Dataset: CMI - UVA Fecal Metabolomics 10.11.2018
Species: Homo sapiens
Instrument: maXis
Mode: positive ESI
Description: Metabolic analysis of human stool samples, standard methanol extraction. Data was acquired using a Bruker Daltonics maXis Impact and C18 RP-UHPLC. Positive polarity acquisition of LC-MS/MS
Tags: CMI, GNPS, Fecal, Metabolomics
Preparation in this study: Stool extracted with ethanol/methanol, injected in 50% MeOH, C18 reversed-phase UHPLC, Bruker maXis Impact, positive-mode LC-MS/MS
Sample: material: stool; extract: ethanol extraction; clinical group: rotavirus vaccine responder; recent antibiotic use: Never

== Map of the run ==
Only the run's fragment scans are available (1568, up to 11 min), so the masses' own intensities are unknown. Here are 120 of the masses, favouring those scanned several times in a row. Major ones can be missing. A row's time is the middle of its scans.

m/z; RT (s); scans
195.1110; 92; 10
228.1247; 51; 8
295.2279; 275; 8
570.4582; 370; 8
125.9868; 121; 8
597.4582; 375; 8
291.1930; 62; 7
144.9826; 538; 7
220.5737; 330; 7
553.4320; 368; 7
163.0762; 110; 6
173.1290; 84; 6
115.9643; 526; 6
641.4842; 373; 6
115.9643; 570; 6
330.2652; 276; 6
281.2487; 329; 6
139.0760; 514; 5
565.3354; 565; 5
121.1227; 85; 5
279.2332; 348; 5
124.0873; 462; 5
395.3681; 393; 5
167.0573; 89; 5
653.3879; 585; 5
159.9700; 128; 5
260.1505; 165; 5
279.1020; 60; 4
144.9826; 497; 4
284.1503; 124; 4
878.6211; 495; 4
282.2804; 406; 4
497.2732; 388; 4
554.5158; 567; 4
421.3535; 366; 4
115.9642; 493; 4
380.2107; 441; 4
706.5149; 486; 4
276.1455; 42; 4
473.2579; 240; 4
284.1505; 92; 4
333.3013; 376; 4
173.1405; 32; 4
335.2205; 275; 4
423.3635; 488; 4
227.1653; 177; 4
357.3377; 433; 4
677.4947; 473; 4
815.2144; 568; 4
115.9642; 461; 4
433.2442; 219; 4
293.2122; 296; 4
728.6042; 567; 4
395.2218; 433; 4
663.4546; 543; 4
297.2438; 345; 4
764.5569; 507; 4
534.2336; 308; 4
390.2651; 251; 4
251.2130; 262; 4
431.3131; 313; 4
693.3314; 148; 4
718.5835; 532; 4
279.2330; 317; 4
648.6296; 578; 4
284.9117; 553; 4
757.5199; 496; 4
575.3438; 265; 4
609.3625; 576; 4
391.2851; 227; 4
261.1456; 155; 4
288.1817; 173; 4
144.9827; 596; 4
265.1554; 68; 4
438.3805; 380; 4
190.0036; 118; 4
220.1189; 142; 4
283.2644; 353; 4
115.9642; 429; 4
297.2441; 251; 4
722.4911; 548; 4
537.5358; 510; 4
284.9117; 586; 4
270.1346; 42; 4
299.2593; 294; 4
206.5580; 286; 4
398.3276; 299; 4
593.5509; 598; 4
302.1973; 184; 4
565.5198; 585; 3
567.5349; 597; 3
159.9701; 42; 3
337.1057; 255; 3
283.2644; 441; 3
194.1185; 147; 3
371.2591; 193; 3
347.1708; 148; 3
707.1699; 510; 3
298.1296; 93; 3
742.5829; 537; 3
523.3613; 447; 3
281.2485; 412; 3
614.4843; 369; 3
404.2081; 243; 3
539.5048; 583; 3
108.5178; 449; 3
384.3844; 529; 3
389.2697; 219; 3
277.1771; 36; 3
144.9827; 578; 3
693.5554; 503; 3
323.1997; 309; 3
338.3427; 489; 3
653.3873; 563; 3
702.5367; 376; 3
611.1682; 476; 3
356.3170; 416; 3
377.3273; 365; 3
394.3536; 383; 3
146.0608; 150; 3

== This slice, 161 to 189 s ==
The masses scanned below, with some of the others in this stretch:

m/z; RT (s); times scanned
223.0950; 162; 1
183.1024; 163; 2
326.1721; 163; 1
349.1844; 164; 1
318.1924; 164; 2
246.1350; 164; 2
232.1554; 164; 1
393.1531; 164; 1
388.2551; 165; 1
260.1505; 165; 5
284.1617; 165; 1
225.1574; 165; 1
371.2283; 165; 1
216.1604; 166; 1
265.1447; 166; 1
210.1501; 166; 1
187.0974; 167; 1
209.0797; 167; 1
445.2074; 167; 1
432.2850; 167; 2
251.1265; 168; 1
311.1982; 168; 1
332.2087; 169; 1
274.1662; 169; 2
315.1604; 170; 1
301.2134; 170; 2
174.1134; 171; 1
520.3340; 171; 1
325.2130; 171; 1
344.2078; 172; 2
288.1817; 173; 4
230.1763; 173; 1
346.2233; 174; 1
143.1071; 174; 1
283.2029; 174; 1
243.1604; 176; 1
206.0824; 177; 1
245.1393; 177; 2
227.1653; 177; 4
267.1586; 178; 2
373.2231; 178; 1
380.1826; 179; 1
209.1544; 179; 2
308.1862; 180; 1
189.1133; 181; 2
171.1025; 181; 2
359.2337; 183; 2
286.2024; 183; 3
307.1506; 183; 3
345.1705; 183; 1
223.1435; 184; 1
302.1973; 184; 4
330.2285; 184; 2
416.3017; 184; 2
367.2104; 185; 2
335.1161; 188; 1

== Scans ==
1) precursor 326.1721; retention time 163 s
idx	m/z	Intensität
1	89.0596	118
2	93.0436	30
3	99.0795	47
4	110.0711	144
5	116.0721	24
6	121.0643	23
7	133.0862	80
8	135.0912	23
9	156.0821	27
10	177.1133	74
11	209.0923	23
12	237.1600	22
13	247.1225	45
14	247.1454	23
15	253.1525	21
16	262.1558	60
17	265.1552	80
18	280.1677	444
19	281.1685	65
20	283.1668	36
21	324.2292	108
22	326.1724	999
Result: Likely formula C15H23N3O5 ([M+H]+, ion C15H24N3O5+). Confidence 0.81. Class: Carboxylic acids and derivatives.
Peaks:
  89.0596 C4H9O2+
  110.0711 C5H8N3+
  133.0862 C6H13O3+ loss of C9H11N3O2
  156.0821 C11H10N+
  177.1133 C8H17O4+ loss of C7H7N3O
  209.0923 C10H13N2O3+ loss of C5H11NO2
  237.1600 C13H21N2O2+ loss of C2H3NO3
  247.1225 C14H17NO3+•
  247.1454 C14H19N2O2+ loss of CH5NO3
  262.1558 C14H20N3O2+ loss of CH2O2 + H2O
  265.1552 C14H21N2O3+ loss of CH3NO2
  280.1677 C14H22N3O3+ loss of CH2O2
  283.1668 C14H23N2O4+ loss of HNCO
  326.1724 C15H24N3O5+ (precursor)

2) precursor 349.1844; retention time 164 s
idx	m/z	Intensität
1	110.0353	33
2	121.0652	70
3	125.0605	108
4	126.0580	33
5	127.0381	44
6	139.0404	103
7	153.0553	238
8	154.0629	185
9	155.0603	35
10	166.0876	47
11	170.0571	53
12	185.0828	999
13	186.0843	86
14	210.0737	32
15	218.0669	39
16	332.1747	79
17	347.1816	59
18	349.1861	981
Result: Best ion formula, uncertain: C14H30NaO8+. Another ion of the same compound would help confirm this.

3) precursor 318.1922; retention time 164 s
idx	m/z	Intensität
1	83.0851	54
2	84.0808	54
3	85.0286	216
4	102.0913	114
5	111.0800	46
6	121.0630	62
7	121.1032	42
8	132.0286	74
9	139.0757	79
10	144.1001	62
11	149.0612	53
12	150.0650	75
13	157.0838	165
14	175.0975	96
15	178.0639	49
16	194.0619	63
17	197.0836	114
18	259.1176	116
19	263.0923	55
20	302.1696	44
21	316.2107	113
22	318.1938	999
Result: Likely formula C15H27NO6 ([M+H]+, ion C15H28NO6+).

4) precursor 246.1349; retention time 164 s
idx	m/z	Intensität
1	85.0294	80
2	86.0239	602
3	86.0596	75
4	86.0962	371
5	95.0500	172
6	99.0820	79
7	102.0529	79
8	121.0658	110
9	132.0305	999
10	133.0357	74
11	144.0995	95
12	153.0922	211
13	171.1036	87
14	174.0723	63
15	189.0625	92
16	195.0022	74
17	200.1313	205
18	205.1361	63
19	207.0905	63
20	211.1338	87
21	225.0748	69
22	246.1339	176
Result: Best ion formula, uncertain: C11H20NO5+. A better scan would help confirm this. Confidence 0.81.
Peaks:
  85.0294 C4H5O2+ loss of C7H15NO3
  86.0239 C3H4NO2+ loss of C8H16O3
  86.0596 C4H8NO+ loss of C7H12O4
  86.0962 C5H12N+ loss of C6H8O5
  95.0500 C6H7O+ loss of C5H13NO4
  121.0658 C8H9O+
  132.0305 C4H6NO4+ loss of C7H14O
  153.0922 C9H13O2+ loss of C2H7NO3
  246.1339 C11H20NO5+ (precursor)

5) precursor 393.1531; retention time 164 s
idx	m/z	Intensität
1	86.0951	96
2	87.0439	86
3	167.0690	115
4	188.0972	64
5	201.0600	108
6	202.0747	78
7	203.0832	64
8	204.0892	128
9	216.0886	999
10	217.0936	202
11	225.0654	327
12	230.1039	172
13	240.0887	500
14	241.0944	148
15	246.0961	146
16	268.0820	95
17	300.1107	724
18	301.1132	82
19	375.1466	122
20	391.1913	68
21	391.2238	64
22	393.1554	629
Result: Tentatively COC(=O)NC(C(=O)OC)C(O)Cc1c(C)nc2n(C)c3nc[nH]c3c(=O)n12 (C16H20N6O6, [M+H]+). Confidence 0.62.
Peaks:
  87.0439 C4H7O2+
  203.0832 C11H11N2O2+ loss of C5H10N4O4
  204.0892 C9H10N5O+ loss of C7H11NO5
  246.0961 C8H14N4O5+•
  268.0820 C12H14NO6+ loss of C4H7N5
  300.1107 C14H14N5O3+ loss of C2H7NO3
  393.1554 C16H21N6O6+ (precursor)
Candidates for C16H20N6O6 [M+H]+, with the chance of each:
  COC(=O)NC(C(=O)OC)C(O)Cc1c(C)nc2n(C)c3nc[nH]c3c(=O)n12: 0.62
  COC(=O)NC(CC(O)c1c(C)nc2n(C)c3nc[nH]c3c(=O)n12)C(=O)OC (in silico): 0.03
  something else: 0.35

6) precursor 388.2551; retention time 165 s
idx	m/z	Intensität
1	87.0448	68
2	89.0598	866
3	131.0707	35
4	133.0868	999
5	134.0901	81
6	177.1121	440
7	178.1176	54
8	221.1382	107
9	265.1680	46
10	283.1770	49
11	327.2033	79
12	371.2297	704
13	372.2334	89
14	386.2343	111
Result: Likely Octaethylene glycol, OCCOCCOCCOCCOCCOCCOCCOCCO (C16H34O9, [M+NH4]+). Confidence 0.89. Class: Organooxygen compounds.
Peaks:
  87.0448 C4H7O2+
  89.0598 C4H9O2+
  133.0868 C6H13O3+
  177.1121 C8H17O4+
  283.1770 C12H27O7+ loss of C4H11NO2
  327.2033 C14H31O8+ loss of C2H7NO
  371.2297 C16H35O9+ loss of NH3
Candidates for C16H34O9 [M+NH4]+, with the chance of each:
  Octaethylene glycol, OCCOCCOCCOCCOCCOCCOCCOCCO: 0.89
  something else: 0.11

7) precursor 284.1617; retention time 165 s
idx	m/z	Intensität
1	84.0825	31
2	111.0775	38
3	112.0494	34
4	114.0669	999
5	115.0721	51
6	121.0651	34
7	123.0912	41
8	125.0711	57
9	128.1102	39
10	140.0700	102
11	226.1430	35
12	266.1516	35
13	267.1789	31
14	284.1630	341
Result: Best ion formula, uncertain: C13H22N3O4+. Confidence 0.61.
Peaks:
  114.0669 C4H8N3O+ loss of C9H14O3
  123.0912 C7H11N2+ loss of C6H11NO4
  125.0711 C6H9N2O+ loss of C7H13NO3
  284.1630 C13H22N3O4+ (precursor)

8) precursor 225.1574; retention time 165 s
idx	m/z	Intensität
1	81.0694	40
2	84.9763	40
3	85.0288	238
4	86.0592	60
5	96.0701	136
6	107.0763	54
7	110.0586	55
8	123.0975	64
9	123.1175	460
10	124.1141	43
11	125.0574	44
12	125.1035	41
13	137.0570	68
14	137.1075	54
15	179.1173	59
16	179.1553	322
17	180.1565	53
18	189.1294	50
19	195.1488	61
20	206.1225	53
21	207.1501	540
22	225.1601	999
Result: By mass alone: 81.0694 C6H9+.

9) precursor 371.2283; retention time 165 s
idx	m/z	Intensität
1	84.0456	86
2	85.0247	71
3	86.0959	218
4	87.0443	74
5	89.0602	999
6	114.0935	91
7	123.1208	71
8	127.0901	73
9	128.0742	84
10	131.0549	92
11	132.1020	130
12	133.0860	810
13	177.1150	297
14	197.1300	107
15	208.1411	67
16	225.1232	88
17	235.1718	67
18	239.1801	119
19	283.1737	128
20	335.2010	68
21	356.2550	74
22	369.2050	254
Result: Elutes with scan 6, and together they fit one molecule, C16H34O9, as [M+NH4]+ there and [M+H]+ here. Without that clue: By mass alone: 89.0602 C4H9O2+, 87.0443 C4H7O2+, 86.0959 C5H12N+, 84.0456 C4H6NO+. Commonly read as 89.0602 (polyethylene glycol unit), 86.0959 (leucine or isoleucine immonium), though other structures fit.

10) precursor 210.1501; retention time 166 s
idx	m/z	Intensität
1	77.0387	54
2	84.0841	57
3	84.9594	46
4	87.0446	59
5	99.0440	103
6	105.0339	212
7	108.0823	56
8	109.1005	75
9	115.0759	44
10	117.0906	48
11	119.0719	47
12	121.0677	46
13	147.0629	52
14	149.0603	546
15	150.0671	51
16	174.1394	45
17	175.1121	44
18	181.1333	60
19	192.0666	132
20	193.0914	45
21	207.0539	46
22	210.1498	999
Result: Best ion formula, uncertain: C12H20NO2+.

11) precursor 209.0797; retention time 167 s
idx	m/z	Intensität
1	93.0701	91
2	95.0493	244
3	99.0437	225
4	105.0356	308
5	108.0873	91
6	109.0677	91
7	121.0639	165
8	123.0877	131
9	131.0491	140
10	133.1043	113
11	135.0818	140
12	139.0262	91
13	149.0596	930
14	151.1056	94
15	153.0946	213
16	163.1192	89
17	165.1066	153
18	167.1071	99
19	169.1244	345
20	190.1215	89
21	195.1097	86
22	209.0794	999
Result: Best ion formula, uncertain: C9H14NaO4+. A better scan would help confirm this. Confidence 0.80.
Peaks:
  93.0701 C7H9+ loss of C2H5NaO4
  95.0493 C6H7O+ loss of C3H7NaO3
  99.0437 C5H7O2+ loss of C4H7NaO2
  131.0491 C9H7O+
  135.0818 C9H11O+
  149.0596 C9H9O2+
  209.0794 C9H14NaO4+ (precursor)

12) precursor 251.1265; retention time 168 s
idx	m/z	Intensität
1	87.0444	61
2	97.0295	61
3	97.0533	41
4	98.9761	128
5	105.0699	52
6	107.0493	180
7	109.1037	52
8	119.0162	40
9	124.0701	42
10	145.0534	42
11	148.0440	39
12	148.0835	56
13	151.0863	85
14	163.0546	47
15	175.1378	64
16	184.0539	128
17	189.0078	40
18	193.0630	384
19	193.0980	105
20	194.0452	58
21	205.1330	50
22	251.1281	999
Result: By mass alone: 105.0699 C8H9+, 97.0295 C5H5O2+, 87.0444 C4H7O2+.

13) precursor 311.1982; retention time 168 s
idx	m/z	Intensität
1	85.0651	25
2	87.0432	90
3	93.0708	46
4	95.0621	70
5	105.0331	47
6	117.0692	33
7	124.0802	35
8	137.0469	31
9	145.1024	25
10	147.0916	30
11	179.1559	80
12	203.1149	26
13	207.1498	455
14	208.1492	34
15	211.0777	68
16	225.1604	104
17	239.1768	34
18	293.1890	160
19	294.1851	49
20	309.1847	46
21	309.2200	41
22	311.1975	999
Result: Best ion formula, uncertain: C16H27N2O4+. A better scan would help confirm this. Confidence 0.78.
Peaks:
  85.0651 C5H9O+
  93.0708 C7H9+
  105.0331 C7H5O+
  145.1024 C11H13+ loss of C5H14N2O4
  147.0916 C9H11N2+ loss of C7H16O4
  179.1559 C11H19N2+ loss of C5H8O4
  207.1498 C12H19N2O+ loss of C4H8O3
  225.1604 C12H21N2O2+ loss of C4H6O2
  239.1768 C13H23N2O2+ loss of C3H4O2
  311.1975 C16H27N2O4+ (precursor)

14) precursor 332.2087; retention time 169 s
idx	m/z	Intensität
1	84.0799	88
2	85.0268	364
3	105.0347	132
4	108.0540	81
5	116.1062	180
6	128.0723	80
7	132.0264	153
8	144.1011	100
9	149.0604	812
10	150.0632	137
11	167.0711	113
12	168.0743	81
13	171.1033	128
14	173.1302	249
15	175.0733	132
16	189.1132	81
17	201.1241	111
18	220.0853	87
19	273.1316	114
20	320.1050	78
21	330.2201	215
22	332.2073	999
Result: Ion formula C16H30NO6+; adduct and structure open. A better scan would help confirm this.

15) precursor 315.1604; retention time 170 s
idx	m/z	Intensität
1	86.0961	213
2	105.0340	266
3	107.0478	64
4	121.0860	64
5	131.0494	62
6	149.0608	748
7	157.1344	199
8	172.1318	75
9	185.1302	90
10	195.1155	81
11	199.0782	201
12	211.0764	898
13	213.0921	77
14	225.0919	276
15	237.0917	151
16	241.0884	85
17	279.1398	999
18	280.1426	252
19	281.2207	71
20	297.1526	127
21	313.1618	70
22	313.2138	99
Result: Precursor loses 2 H2O to 279.1398. By mass alone: 157.1344 C8H17N2O+, 121.0860 C5H13O3+, 86.0961 C5H12N+. Commonly read as 86.0961 (leucine or isoleucine immonium), though other structures fit.

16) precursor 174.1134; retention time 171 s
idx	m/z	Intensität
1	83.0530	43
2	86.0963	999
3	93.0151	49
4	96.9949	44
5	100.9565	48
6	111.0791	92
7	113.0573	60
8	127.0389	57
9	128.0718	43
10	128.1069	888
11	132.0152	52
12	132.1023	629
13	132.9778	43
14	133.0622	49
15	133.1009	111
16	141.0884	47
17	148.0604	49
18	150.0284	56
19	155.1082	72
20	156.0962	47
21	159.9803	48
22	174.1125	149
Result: [M+H]+ of C8H15NO3; a weak lead is N-acetyl-l-leucine, CC(=O)NC(CC(C)C)C(=O)O or something close to it. Confidence 0.58. Class: Carboxylic acids and derivatives. A better scan would help confirm this.
Peaks:
  86.0963 C5H12N+ loss of C3H4O3
  128.0718 C6H10NO2+ loss of C2H6O
  128.1069 C7H14NO+ loss of CH2O2
  132.1023 C6H14NO2+ loss of C2H2O
  174.1125 C8H16NO3+ (precursor)

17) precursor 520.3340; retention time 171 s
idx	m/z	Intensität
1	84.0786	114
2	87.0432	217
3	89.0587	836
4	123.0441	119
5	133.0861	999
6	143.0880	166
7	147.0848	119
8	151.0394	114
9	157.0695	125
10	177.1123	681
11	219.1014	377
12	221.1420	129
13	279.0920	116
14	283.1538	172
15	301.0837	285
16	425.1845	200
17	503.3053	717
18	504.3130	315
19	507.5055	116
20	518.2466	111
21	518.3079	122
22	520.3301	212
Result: Likely undecaethylene glycol, OCCOCCOCCOCCOCCOCCOCCOCCOCCOCCOCCO (C22H46O12, [M+NH4]+). Confidence 0.83. Class: Organooxygen compounds.
Peaks:
  123.0441 C7H7O2+
  133.0861 C6H13O3+
  151.0394 C8H7O3+
  177.1123 C8H17O4+
  219.1014 C13H15O3+
  221.1420 C13H19NO2+•
  283.1538 C15H23O5+
  503.3053 C22H47O12+ loss of NH3
  520.3301 C22H50NO12+ (precursor)
Candidates for C22H46O12 [M+NH4]+, with the chance of each:
  undecaethylene glycol, OCCOCCOCCOCCOCCOCCOCCOCCOCCOCCOCCO: 0.83
  CCOC(O)COCCOCCOCCOCCOCCOCCOCCOCCOCCO: 0.06
  something else: 0.11

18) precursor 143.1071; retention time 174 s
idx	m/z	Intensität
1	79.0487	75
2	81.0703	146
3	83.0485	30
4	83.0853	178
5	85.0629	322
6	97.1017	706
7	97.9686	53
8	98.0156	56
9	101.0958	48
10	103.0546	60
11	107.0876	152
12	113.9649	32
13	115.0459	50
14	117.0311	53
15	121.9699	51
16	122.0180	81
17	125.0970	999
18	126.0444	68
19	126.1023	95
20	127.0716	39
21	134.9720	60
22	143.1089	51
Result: Ion formula C8H15O2+; adduct and structure open. A better scan would help confirm this. Confidence 0.98.
Peaks:
  81.0703 C6H9+ loss of C2H6O2
  83.0853 C6H11+ loss of C2H4O2
  97.1017 C7H13+ loss of CH2O2
  101.0958 C6H13O+ loss of C2H2O
  125.0970 C8H13O+ loss of H2O

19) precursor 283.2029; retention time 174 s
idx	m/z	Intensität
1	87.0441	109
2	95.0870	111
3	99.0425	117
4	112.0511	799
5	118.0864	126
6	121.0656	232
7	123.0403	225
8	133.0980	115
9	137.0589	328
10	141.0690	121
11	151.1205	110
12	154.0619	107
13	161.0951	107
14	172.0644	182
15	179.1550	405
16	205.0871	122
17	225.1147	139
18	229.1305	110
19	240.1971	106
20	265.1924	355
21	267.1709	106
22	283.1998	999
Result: Precursor loses H2O to 265.1924, HNCO to 240.1971. By mass alone: 121.0656 C8H9O+, 118.0864 C5H12NO2+, 87.0441 C4H7O2+.

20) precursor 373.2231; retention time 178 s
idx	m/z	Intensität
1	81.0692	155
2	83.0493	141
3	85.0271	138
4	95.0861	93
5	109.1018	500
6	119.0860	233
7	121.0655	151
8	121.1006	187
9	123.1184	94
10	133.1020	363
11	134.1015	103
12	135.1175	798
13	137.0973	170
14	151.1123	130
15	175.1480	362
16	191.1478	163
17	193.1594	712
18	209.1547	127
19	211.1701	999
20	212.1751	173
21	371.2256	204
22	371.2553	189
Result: Likely formula C19H32O7 ([M+H]+, ion C19H33O7+). Confidence 0.93. Class: Fatty Acyls.
Peaks:
  81.0692 C6H9+
  83.0493 C5H7O+
  95.0861 C7H11+
  109.1018 C8H13+
  119.0860 C9H11+
  121.0655 C8H9O+
  121.1006 C9H13+
  133.1020 C10H13+
  135.1175 C10H15+
  137.0973 C9H13O+
  151.1123 C10H15O+
  175.1480 C13H19+ loss of C6H14O7
  193.1594 C13H21O+ loss of C6H12O6
  209.1547 C13H21O2+ loss of C6H12O5
  211.1701 C13H23O2+ loss of C6H10O5
Candidates for C19H32O7 [M+H]+, with the chance of each:
  CC1=CC(=O)CC(C)(C)C1CCC(C)OC1OC(CO)C(O)C(O)C1O: 0.12
  something else: 0.88

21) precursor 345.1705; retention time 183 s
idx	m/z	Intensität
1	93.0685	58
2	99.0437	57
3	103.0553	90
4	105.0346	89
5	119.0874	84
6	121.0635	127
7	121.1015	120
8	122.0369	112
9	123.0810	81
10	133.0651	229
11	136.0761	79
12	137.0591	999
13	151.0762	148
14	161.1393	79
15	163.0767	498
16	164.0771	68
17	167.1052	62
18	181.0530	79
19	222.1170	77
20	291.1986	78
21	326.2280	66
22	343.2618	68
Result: Ion formula C20H25O5+; adduct and structure open.

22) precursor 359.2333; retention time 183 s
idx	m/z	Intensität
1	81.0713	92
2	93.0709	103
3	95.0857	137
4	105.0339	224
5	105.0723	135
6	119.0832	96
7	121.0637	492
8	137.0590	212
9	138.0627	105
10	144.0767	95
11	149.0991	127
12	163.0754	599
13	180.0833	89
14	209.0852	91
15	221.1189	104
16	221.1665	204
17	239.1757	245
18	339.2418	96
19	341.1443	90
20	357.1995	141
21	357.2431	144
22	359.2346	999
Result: Ion formula C21H31N2O3+; adduct and structure open. A better scan would help confirm this.

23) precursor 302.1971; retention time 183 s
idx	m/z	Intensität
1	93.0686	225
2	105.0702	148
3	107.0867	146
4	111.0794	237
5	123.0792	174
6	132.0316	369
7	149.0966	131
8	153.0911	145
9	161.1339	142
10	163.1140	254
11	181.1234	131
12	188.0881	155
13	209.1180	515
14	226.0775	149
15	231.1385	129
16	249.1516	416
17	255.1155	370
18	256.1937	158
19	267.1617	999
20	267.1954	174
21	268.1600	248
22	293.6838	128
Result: Best ion formula, uncertain: C15H28NO5+.

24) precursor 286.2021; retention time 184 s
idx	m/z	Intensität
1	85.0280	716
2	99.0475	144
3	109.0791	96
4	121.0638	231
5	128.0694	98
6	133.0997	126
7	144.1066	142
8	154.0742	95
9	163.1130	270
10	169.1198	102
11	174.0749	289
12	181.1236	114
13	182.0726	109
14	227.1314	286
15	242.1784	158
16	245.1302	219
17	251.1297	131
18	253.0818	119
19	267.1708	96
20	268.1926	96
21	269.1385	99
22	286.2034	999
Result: Ion formula C15H28NO4+; adduct and structure open.

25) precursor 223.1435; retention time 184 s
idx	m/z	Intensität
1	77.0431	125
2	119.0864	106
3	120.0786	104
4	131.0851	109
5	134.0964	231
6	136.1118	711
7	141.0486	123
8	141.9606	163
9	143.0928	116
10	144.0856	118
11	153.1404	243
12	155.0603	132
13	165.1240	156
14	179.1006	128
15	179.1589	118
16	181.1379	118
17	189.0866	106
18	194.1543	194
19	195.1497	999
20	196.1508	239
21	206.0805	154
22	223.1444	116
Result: Ion formula C12H19N2O2+; adduct and structure open. A better scan would help confirm this.

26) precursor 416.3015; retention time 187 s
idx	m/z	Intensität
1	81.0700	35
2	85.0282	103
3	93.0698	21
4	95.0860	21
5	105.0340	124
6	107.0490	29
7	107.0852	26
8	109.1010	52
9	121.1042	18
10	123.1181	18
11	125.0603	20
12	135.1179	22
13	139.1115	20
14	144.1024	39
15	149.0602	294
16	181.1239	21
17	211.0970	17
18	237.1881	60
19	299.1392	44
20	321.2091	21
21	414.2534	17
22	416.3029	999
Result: A weak lead: CAR 15:1;O2, C22H41NO6, [M+H]+. A better scan would help confirm this. Confidence 0.54.
Peaks:
  81.0700 C6H9+
  85.0282 C4H5O2+
  93.0698 C7H9+
  95.0860 C7H11+
  105.0340 C7H5O+
  107.0490 C7H7O+
  107.0852 C8H11+
  109.1010 C8H13+
  123.1181 C9H15+
  125.0603 C7H9O2+
  135.1179 C10H15+
  139.1115 C9H15O+
  144.1024 C7H14NO2+
  149.0602 C9H9O2+
  181.1239 C11H17O2+
  211.0970 C11H15O4+
  416.3029 C22H42NO6+ (precursor)

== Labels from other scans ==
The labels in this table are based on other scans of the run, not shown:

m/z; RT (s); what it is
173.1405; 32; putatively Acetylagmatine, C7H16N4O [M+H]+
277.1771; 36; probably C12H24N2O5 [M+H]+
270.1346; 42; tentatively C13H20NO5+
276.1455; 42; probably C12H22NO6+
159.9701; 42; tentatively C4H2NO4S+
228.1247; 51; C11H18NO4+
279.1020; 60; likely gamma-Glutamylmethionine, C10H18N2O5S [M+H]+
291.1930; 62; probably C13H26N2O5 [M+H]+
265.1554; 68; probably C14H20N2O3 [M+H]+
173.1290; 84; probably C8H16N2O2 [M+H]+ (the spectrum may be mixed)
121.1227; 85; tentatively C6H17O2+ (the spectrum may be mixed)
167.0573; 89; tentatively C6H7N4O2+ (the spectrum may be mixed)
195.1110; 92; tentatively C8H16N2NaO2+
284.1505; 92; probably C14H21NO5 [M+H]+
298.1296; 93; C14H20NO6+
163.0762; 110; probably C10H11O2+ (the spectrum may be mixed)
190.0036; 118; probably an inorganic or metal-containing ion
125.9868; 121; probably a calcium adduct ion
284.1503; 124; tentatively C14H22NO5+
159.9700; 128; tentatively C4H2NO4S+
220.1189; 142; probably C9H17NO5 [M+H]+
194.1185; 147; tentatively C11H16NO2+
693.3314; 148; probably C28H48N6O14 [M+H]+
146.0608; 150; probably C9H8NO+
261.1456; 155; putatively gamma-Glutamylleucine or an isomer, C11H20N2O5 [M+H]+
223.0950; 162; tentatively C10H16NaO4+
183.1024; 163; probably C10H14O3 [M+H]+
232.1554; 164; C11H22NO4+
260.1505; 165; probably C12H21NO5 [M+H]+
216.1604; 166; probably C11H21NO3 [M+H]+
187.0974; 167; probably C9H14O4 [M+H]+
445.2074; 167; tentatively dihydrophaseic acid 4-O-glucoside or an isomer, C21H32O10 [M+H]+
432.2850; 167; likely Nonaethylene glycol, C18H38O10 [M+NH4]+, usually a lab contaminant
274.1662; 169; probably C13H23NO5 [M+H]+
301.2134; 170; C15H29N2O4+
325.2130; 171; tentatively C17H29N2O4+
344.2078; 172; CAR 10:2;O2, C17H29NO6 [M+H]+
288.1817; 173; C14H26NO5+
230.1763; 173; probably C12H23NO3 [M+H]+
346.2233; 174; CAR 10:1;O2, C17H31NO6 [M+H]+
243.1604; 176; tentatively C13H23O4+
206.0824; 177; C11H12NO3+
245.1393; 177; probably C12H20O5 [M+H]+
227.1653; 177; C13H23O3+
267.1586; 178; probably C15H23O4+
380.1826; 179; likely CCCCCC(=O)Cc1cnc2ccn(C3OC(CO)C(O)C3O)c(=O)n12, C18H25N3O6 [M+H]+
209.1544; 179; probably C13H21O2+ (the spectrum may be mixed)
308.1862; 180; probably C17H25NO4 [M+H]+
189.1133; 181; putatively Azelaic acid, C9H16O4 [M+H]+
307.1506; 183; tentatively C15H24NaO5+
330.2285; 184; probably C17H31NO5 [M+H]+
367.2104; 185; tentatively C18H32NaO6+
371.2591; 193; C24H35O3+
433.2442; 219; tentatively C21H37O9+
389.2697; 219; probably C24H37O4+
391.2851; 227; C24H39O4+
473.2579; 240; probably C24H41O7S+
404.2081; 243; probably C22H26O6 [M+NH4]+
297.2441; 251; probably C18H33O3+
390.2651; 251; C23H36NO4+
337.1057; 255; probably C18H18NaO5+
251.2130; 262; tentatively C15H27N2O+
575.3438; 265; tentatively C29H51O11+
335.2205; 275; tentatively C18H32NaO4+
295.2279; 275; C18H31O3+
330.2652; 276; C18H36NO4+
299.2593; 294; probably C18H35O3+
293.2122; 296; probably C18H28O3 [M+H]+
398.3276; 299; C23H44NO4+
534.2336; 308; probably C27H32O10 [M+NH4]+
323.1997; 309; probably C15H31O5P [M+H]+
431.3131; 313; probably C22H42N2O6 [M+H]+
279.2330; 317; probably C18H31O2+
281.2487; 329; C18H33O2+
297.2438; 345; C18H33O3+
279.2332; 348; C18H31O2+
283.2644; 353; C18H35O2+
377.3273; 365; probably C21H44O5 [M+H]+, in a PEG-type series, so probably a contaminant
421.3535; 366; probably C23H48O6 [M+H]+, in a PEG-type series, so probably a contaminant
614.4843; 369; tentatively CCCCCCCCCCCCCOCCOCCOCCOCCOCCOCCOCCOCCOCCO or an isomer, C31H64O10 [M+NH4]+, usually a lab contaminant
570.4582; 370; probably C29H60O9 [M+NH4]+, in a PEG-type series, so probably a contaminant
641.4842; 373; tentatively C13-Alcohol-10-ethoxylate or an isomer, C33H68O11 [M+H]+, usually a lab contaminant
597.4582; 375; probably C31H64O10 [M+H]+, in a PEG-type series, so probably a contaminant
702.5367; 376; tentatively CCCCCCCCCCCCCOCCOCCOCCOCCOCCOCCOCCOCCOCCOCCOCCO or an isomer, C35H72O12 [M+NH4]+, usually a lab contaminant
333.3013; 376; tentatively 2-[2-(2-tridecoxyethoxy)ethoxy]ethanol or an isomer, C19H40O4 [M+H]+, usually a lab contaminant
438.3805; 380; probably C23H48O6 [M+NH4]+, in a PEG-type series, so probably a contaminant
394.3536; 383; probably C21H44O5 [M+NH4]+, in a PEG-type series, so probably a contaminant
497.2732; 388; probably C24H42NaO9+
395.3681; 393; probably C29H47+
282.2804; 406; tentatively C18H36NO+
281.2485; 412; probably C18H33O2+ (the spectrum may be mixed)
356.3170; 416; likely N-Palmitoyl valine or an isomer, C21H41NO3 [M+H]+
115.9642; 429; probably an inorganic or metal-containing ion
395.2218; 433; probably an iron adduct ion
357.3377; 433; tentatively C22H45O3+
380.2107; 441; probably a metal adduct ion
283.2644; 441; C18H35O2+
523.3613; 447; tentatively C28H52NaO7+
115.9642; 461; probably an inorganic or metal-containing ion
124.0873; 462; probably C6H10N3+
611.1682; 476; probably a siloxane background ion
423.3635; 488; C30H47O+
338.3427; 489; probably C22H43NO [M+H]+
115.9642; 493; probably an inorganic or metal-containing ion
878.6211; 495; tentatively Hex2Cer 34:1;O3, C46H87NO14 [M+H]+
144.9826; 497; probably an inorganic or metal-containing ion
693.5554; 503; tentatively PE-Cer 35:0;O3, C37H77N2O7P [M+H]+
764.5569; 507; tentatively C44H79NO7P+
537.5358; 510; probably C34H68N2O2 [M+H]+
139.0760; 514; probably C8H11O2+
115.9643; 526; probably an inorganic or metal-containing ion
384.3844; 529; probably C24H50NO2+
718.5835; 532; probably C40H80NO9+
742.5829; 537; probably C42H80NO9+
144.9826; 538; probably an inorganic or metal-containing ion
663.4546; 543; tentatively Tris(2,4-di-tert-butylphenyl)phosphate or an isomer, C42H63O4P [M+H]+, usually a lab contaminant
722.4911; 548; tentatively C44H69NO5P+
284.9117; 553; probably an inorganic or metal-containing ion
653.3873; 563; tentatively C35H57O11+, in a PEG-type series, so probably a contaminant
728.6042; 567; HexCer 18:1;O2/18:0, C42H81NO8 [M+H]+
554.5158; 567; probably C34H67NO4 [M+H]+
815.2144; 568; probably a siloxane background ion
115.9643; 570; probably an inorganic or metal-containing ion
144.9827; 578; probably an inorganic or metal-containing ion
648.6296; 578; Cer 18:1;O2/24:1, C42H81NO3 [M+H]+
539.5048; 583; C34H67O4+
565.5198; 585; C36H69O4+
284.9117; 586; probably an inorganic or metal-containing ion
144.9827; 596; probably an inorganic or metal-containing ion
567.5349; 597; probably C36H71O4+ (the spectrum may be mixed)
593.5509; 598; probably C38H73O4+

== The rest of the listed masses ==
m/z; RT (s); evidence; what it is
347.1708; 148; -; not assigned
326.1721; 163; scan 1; probably C15H23N3O5 [M+H]+
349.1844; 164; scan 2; tentatively C14H30NaO8+
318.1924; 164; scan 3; probably C15H27NO6 [M+H]+
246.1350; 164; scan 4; tentatively C11H20NO5+
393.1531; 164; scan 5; tentatively COC(=O)NC(C(=O)OC)C(O)Cc1c(C)nc2n(C)c3nc[nH]c3c(=O)n12, C16H20N6O6 [M+H]+
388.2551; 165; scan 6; likely Octaethylene glycol, C16H34O9 [M+NH4]+, usually a lab contaminant
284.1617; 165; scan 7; tentatively C13H22N3O4+
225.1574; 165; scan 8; not assigned
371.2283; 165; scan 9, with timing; probably [M+H]+ of the molecule that gives 388.2551 (likely Octaethylene glycol), usually a lab contaminant
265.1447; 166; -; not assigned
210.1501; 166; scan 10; tentatively C12H20NO2+
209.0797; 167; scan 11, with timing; probably [M+Na]+ of the molecule that gives 187.0974 (C9H14O4)
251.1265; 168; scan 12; not assigned
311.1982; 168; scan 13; tentatively C16H27N2O4+
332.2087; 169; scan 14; probably C16H30NO6+
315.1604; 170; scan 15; not assigned
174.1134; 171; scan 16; tentatively N-acetyl-l-leucine or an isomer, C8H15NO3 [M+H]+
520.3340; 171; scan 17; likely undecaethylene glycol, C22H46O12 [M+NH4]+, usually a lab contaminant
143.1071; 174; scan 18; probably C8H15O2+
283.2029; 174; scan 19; not assigned
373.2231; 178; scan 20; probably C19H32O7 [M+H]+
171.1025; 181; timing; probably [M+H-H2O]+ of the molecule that gives 189.1133 (putatively Azelaic acid)
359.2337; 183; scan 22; probably C21H31N2O3+
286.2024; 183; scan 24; probably C15H28NO4+
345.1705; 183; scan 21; probably C20H25O5+
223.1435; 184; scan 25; probably C12H19N2O2+
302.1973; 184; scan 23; tentatively C15H28NO5+
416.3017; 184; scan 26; tentatively CAR 15:1;O2, C22H41NO6 [M+H]+
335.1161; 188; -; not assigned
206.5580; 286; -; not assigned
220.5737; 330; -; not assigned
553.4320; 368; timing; probably [M+H]+ of the molecule that gives 570.4582 (C29H60O9), in a PEG-type series, so probably a contaminant
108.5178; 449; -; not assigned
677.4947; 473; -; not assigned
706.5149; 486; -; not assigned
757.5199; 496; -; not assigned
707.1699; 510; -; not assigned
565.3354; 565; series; probably a PEG-type polymer or detergent, one of a series 44.026 Da apart in neutral mass
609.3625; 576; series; probably a PEG-type polymer or detergent, one of a series 44.026 Da apart in neutral mass
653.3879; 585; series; probably a PEG-type polymer or detergent, one of a series 44.026 Da apart in neutral mass

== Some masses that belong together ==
- At 165 s, 2 masses probably come from one molecule, likely Octaethylene glycol (C16H34O9), usually a lab contaminant: 388.2551 [M+NH4]+ and 371.2283 [M+H]+.
- At 167 s, 2 masses probably come from one molecule, C9H14O4: 187.0974 [M+H]+ and 209.0797 [M+Na]+.
- At 181 s, 2 masses probably come from one molecule, putatively Azelaic acid (C9H16O4): 189.1133 [M+H]+ and 171.1025 [M+H-H2O]+.
- At 370 s, 2 masses probably come from one molecule, C29H60O9, in a PEG-type series, so probably a contaminant: 570.4582 [M+NH4]+ and 553.4320 [M+H]+.